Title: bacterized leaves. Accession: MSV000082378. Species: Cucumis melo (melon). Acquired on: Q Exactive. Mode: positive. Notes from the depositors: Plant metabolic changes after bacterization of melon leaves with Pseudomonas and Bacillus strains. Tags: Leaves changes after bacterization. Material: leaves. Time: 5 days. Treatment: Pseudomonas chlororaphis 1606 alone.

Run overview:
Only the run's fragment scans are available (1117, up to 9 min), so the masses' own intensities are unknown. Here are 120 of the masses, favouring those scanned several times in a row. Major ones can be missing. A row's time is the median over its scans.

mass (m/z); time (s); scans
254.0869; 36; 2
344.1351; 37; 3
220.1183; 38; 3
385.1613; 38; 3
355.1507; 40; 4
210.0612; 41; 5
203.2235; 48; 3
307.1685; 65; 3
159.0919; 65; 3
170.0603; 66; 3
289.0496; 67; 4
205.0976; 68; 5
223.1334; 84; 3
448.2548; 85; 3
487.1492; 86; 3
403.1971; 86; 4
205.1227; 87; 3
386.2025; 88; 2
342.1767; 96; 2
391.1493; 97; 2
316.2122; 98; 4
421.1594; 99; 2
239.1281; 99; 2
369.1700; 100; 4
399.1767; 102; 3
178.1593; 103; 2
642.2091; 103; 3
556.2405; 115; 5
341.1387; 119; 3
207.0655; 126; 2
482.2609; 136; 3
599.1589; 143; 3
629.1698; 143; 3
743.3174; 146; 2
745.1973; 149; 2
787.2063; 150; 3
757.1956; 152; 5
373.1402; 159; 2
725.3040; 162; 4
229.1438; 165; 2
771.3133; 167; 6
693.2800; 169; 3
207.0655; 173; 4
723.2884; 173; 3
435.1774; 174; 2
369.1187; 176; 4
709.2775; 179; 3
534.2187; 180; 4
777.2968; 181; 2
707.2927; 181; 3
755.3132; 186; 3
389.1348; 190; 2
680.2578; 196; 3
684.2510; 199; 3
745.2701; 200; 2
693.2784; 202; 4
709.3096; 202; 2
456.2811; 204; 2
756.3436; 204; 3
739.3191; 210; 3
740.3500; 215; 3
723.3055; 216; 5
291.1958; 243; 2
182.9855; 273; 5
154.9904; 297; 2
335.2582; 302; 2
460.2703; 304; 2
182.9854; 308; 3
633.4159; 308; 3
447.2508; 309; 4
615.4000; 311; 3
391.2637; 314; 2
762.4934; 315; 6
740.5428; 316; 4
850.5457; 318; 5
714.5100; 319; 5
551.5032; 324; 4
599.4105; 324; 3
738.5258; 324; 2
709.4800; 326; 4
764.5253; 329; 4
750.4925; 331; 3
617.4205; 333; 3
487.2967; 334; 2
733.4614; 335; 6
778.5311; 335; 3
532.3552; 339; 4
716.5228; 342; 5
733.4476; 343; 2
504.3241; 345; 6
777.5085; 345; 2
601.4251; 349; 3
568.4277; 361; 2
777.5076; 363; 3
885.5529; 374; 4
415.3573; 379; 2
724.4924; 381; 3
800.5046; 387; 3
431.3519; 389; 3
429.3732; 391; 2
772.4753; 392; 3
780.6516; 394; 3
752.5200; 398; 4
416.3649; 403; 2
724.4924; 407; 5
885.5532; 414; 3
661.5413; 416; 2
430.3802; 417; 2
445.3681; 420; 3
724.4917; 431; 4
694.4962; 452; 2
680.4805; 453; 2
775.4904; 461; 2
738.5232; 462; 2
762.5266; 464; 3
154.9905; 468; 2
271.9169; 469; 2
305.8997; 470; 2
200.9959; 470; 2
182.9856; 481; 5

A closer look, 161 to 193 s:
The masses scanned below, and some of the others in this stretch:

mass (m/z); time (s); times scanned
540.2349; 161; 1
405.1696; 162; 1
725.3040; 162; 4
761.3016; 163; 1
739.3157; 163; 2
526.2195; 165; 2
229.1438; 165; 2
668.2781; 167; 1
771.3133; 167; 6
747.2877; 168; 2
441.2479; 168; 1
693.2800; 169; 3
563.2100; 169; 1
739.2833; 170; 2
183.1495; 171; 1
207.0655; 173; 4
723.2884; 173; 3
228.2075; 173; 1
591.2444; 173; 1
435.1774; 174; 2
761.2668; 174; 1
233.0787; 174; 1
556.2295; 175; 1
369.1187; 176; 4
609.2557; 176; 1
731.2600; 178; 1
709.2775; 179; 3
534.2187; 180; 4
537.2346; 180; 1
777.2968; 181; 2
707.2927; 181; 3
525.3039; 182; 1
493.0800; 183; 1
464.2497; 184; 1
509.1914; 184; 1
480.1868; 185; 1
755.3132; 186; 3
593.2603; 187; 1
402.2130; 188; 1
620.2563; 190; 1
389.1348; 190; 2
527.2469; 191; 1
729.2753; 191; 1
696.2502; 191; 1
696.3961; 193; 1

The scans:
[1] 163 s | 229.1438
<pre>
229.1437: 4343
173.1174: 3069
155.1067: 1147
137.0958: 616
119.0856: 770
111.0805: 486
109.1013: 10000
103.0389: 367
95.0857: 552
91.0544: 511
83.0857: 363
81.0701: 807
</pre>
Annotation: Likely formula C12H20O4 ([M+H]+, ion C12H21O4+).
Peaks:
81.0701 = C6H9+
91.0544 = C7H7+
95.0857 = C7H11+
109.1013 = C8H13+
111.0805 = C7H11O+
119.0856 = C9H11+
137.0958 = C9H13O+
155.1067 = C9H15O2+
173.1174 = C9H17O3+
229.1437 = C12H21O4+ (precursor)

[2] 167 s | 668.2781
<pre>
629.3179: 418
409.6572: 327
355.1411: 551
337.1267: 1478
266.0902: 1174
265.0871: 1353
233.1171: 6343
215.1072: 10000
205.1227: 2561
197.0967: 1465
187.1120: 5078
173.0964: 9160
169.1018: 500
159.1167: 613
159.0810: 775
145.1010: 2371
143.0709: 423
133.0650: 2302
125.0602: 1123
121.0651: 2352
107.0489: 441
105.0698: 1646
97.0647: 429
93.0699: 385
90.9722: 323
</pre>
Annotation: Fragments with one fitting formula: 169.1018 C13H13+, 159.1167 C12H15+, 145.1010 C11H13+, 125.0602 C7H9O2+, 121.0651 C8H9O+, 105.0698 C8H9+.

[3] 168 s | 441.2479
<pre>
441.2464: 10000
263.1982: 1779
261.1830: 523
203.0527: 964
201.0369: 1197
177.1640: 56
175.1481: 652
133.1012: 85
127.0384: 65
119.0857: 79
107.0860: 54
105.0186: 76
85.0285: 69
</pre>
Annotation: Likely formula C21H38O8 ([M+Na]+, ion C21H38NaO8+). This scan alone may not settle the call.
Peaks:
105.0186 = C3H5O4+
119.0857 = C9H11+
133.1012 = C10H13+
175.1481 = C13H19+
201.0369 = C6H10NaO6+
203.0527 = C6H12NaO6+
261.1830 = C15H26NaO2+
263.1982 = C15H28NaO2+
441.2464 = C21H38NaO8+ (precursor)

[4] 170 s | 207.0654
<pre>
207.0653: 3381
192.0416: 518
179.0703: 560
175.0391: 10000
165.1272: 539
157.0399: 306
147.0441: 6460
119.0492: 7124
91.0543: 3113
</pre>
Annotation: Ion formula C11H11O4+; adduct and structure open. Likely class: Cinnamic acids and derivatives.
Peaks:
91.0543 = C7H7+
119.0492 = C8H7O+
147.0441 = C9H7O2+
175.0391 = C10H7O3+
179.0703 = C10H11O3+
207.0653 = C11H11O4+ (precursor)

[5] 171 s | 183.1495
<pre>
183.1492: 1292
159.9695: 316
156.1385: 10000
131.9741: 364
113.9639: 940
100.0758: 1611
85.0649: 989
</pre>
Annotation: Likely formula C10H18N2O ([M+H]+, ion C10H19N2O+).
Peaks:
85.0649 = C5H9O+
100.0758 = C5H10NO+
156.1385 = C9H18NO+
183.1492 = C10H19N2O+ (precursor)

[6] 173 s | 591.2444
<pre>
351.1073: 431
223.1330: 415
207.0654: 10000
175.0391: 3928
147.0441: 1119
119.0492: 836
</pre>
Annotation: Ion formula C30H39O12+; adduct and structure open.
Peaks:
119.0492 = C8H7O+
147.0441 = C9H7O2+
175.0391 = C10H7O3+
207.0654 = C11H11O4+
223.1330 = C13H19O3+
351.1073 = C17H19O8+

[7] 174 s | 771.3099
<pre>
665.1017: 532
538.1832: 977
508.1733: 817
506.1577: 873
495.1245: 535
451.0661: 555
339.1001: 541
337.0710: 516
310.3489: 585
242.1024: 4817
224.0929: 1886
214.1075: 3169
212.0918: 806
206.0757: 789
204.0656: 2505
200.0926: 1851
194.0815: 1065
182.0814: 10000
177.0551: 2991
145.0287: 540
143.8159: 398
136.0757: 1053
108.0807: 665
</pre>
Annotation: Fragments with one fitting formula: 136.0757 C8H10NO+, 108.0807 C7H10N+.

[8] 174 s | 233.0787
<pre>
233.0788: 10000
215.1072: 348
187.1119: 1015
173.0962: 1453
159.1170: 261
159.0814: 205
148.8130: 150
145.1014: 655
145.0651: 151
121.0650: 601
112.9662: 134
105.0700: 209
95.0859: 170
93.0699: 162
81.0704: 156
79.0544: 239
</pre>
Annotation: Ion formula probably C11H14NaO4+. This scan alone may not settle the call.

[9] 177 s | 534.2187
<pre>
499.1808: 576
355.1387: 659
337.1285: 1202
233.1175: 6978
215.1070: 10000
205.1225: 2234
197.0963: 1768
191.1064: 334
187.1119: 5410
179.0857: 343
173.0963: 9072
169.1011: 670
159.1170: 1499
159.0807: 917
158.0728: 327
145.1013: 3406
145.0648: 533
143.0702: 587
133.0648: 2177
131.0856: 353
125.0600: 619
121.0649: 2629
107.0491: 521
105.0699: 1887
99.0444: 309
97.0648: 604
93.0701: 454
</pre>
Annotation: Likely formula C23H32O13 ([M+NH4]+, ion C23H36NO13+).
Peaks:
93.0701 = C7H9+
97.0648 = C6H9O+
105.0699 = C8H9+
107.0491 = C7H7O+
121.0649 = C8H9O+
125.0600 = C7H9O2+
133.0648 = C9H9O+
143.0702 = C7H11O3+
145.0648 = C10H9O+
145.1013 = C11H13+
159.0807 = C11H11O+
159.1170 = C12H15+
169.1011 = C13H13+
173.0963 = C12H13O+
187.1119 = C13H15O+
197.0963 = C14H13O+
205.1225 = C13H17O2+
215.1070 = C14H15O2+
233.1175 = C14H17O3+
337.1285 = C17H21O7+
355.1387 = C17H23O8+
499.1808 = C23H31O12+

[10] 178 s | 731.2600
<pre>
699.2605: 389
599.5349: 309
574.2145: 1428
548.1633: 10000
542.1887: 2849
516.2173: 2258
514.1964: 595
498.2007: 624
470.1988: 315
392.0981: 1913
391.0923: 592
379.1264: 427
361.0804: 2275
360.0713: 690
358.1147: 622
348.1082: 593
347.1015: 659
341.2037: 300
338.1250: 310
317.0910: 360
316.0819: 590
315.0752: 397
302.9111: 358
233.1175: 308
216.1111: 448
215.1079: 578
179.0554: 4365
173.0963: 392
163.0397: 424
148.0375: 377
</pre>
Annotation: Unknown.

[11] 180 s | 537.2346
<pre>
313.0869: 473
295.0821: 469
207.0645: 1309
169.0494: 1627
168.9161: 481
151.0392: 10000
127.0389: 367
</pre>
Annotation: Likely formula C27H36O11 ([M+H]+, ion C27H37O11+). Likely class: Tannins.
Peaks:
151.0392 = C8H7O3+
169.0494 = C8H9O4+
207.0645 = C11H11O4+
295.0821 = C14H15O7+

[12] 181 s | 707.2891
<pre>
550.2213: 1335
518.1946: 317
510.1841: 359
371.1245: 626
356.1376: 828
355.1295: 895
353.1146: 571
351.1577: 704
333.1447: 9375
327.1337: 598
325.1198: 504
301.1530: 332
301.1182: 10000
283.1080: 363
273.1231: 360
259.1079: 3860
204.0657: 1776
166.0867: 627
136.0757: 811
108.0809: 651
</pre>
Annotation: Fragments with one fitting formula: 166.0867 C9H12NO2+, 136.0757 C8H10NO+, 108.0809 C7H10N+.

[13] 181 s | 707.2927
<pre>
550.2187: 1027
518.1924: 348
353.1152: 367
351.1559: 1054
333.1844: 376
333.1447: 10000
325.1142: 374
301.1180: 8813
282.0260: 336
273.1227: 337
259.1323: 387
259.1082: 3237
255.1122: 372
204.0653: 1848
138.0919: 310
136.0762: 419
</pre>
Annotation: Ion formula probably C36H43N4O11+. This scan alone may not settle the call.
Peaks:
136.0762 = C8H10NO+
204.0653 = C11H10NO3+
259.1082 = C14H15N2O3+
301.1180 = C16H17N2O4+
333.1447 = C17H21N2O5+
351.1559 = C17H23N2O6+
550.2187 = C29H32N3O8+

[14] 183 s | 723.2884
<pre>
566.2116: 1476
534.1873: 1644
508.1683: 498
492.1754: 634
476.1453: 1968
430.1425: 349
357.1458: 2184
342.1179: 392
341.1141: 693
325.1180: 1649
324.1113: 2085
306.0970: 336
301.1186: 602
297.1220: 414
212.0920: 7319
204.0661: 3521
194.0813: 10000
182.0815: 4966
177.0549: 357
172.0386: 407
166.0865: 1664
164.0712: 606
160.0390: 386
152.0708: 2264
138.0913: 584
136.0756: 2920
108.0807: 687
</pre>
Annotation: Fragments with one fitting formula: 152.0708 C8H10NO2+, 138.0913 C8H12NO+, 136.0756 C8H10NO+, 108.0807 C7H10N+. Commonly read as 136.0756 (tyrosine immonium), though other structures fit.

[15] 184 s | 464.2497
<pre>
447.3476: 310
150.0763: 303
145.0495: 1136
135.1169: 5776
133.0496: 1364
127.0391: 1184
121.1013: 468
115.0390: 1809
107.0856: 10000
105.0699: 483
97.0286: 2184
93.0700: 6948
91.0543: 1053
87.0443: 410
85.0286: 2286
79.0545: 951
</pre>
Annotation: [M+NH4]+ of C21H34O10; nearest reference CC1(C)C2CC=C(COC3OC(COC4OCC(O)(CO)C4O)C(O)C(O)C3O)C1C2, or a close isomer. Compound class: Prenol lipids.
Peaks:
79.0545 = C6H7+
85.0286 = C4H5O2+
87.0443 = C4H7O2+
91.0543 = C7H7+
93.0700 = C7H9+
97.0286 = C5H5O2+
105.0699 = C8H9+
107.0856 = C8H11+
115.0390 = C5H7O3+
127.0391 = C6H7O3+
133.0496 = C5H9O4+
135.1169 = C10H15+
145.0495 = C6H9O4+
150.0763 = C5H12NO4+

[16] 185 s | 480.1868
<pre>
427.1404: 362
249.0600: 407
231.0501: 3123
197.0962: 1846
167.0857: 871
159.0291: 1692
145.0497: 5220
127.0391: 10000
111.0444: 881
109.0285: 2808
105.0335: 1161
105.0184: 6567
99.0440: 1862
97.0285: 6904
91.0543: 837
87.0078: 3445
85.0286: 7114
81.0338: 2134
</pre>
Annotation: Likely formula C23H26O10 ([M+NH4]+, ion C23H30NO10+).
Candidates for C23H26O10 [M+NH4]+, with the chance of each:
O=C(O)CC(=O)OCC1OC(OC(c2ccccc2)C(O)c2ccccc2)C(O)C(O)C1O (in silico), p=16%
something else, p=84%
Peaks:
81.0338 = C5H5O+
85.0286 = C4H5O2+
87.0078 = C3H3O3+
91.0543 = C7H7+
97.0285 = C5H5O2+
99.0440 = C5H7O2+
105.0184 = C3H5O4+
105.0335 = C7H5O+
109.0285 = C6H5O2+
111.0444 = C6H7O2+
127.0391 = C6H7O3+
145.0497 = C6H9O4+
159.0291 = C6H7O5+
167.0857 = C13H11+
197.0962 = C14H13O+
231.0501 = C9H11O7+
249.0600 = C9H13O8+

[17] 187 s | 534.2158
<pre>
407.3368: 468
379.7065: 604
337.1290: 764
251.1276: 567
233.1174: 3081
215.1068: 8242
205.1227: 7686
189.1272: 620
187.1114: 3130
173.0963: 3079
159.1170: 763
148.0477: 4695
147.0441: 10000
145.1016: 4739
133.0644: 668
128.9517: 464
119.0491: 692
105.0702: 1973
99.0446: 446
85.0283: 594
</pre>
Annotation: Fragments with one fitting formula: 159.1170 C12H15+, 145.1016 C11H13+, 105.0702 C8H9+, 85.0283 C4H5O2+.

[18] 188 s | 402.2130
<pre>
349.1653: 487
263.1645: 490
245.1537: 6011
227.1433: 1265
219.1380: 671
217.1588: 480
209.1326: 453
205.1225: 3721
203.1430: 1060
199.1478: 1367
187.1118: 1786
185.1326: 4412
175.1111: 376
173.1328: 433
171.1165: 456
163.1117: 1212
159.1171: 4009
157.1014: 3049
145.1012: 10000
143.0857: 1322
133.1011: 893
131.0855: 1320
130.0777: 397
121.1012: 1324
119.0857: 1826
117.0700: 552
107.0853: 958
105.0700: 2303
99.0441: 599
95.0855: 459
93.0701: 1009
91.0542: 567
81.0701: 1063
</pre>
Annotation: Likely formula C19H28O8 ([M+NH4]+, ion C19H32NO8+).
Peaks:
81.0701 = C6H9+
91.0542 = C7H7+
93.0701 = C7H9+
95.0855 = C7H11+
99.0441 = C5H7O2+
105.0700 = C8H9+
107.0853 = C8H11+
117.0700 = C9H9+
119.0857 = C9H11+
121.1012 = C9H13+
131.0855 = C10H11+
133.1011 = C10H13+
143.0857 = C11H11+
145.1012 = C11H13+
157.1014 = C12H13+
159.1171 = C12H15+
163.1117 = C11H15O+
171.1165 = C13H15+
173.1328 = C13H17+
185.1326 = C14H17+
187.1118 = C13H15O+
199.1478 = C15H19+
203.1430 = C14H19O+
205.1225 = C13H17O2+
209.1326 = C16H17+
217.1588 = C15H21O+
219.1380 = C14H19O2+
227.1433 = C16H19O+
245.1537 = C16H21O2+
263.1645 = C16H23O3+
349.1653 = C19H25O6+

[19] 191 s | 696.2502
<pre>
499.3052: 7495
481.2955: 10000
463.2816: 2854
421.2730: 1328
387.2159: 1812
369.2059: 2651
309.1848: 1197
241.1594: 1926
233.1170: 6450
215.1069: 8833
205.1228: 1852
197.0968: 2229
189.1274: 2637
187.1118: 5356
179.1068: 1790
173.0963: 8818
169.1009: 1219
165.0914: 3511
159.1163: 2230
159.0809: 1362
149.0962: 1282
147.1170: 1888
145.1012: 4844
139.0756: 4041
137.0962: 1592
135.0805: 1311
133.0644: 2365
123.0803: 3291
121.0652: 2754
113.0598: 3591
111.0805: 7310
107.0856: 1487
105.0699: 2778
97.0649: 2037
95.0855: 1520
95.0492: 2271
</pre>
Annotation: Fragments with one fitting formula: 169.1009 C13H13+, 165.0914 C10H13O2+, 159.1163 C12H15+, 149.0962 C10H13O+, 147.1170 C11H15+, 145.1012 C11H13+, 137.0962 C9H13O+, 135.0805 C9H11O+, 123.0803 C8H11O+, 121.0652 C8H9O+, 113.0598 C6H9O2+, 111.0805 C7H11O+, 107.0856 C8H11+, 105.0699 C8H9+, 97.0649 C6H9O+, 95.0855 C7H11+, 95.0492 C6H7O+.

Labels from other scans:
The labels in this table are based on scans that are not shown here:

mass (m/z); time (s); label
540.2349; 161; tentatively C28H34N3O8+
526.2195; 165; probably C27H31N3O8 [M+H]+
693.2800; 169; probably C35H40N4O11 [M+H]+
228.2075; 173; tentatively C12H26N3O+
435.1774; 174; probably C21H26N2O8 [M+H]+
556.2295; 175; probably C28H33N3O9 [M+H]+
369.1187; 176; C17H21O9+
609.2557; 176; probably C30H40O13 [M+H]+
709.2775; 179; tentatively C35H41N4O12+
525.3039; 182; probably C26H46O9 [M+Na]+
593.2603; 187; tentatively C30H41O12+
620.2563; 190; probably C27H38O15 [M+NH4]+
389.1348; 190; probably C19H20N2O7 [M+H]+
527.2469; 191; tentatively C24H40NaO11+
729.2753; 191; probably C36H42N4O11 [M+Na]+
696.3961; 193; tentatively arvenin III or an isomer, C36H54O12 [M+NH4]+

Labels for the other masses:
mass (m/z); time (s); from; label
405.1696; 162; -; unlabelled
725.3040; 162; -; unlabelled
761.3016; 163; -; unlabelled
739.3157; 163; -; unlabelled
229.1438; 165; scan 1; probably C12H20O4 [M+H]+
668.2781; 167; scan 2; unlabelled
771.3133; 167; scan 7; unlabelled
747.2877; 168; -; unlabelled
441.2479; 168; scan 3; probably C21H38O8 [M+Na]+
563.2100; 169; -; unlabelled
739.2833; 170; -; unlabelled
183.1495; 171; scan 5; probably C10H18N2O [M+H]+
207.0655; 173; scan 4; C11H11O4+
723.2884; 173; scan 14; unlabelled
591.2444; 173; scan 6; C30H39O12+
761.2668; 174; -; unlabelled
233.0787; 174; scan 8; tentatively C11H14NaO4+
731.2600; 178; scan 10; unlabelled
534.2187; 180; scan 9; probably C23H32O13 [M+NH4]+
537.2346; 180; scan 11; probably C27H36O11 [M+H]+
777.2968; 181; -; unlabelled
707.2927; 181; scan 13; tentatively C36H43N4O11+
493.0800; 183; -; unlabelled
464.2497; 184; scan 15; tentatively CC1(C)C2CC=C(COC3OC(COC4OCC(O)(CO)C4O)C(O)C(O)C3O)C1C2 or an isomer, C21H34O10 [M+NH4]+
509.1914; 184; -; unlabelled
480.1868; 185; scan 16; probably C23H26O10 [M+NH4]+
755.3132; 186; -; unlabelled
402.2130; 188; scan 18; probably C19H28O8 [M+NH4]+
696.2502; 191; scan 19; unlabelled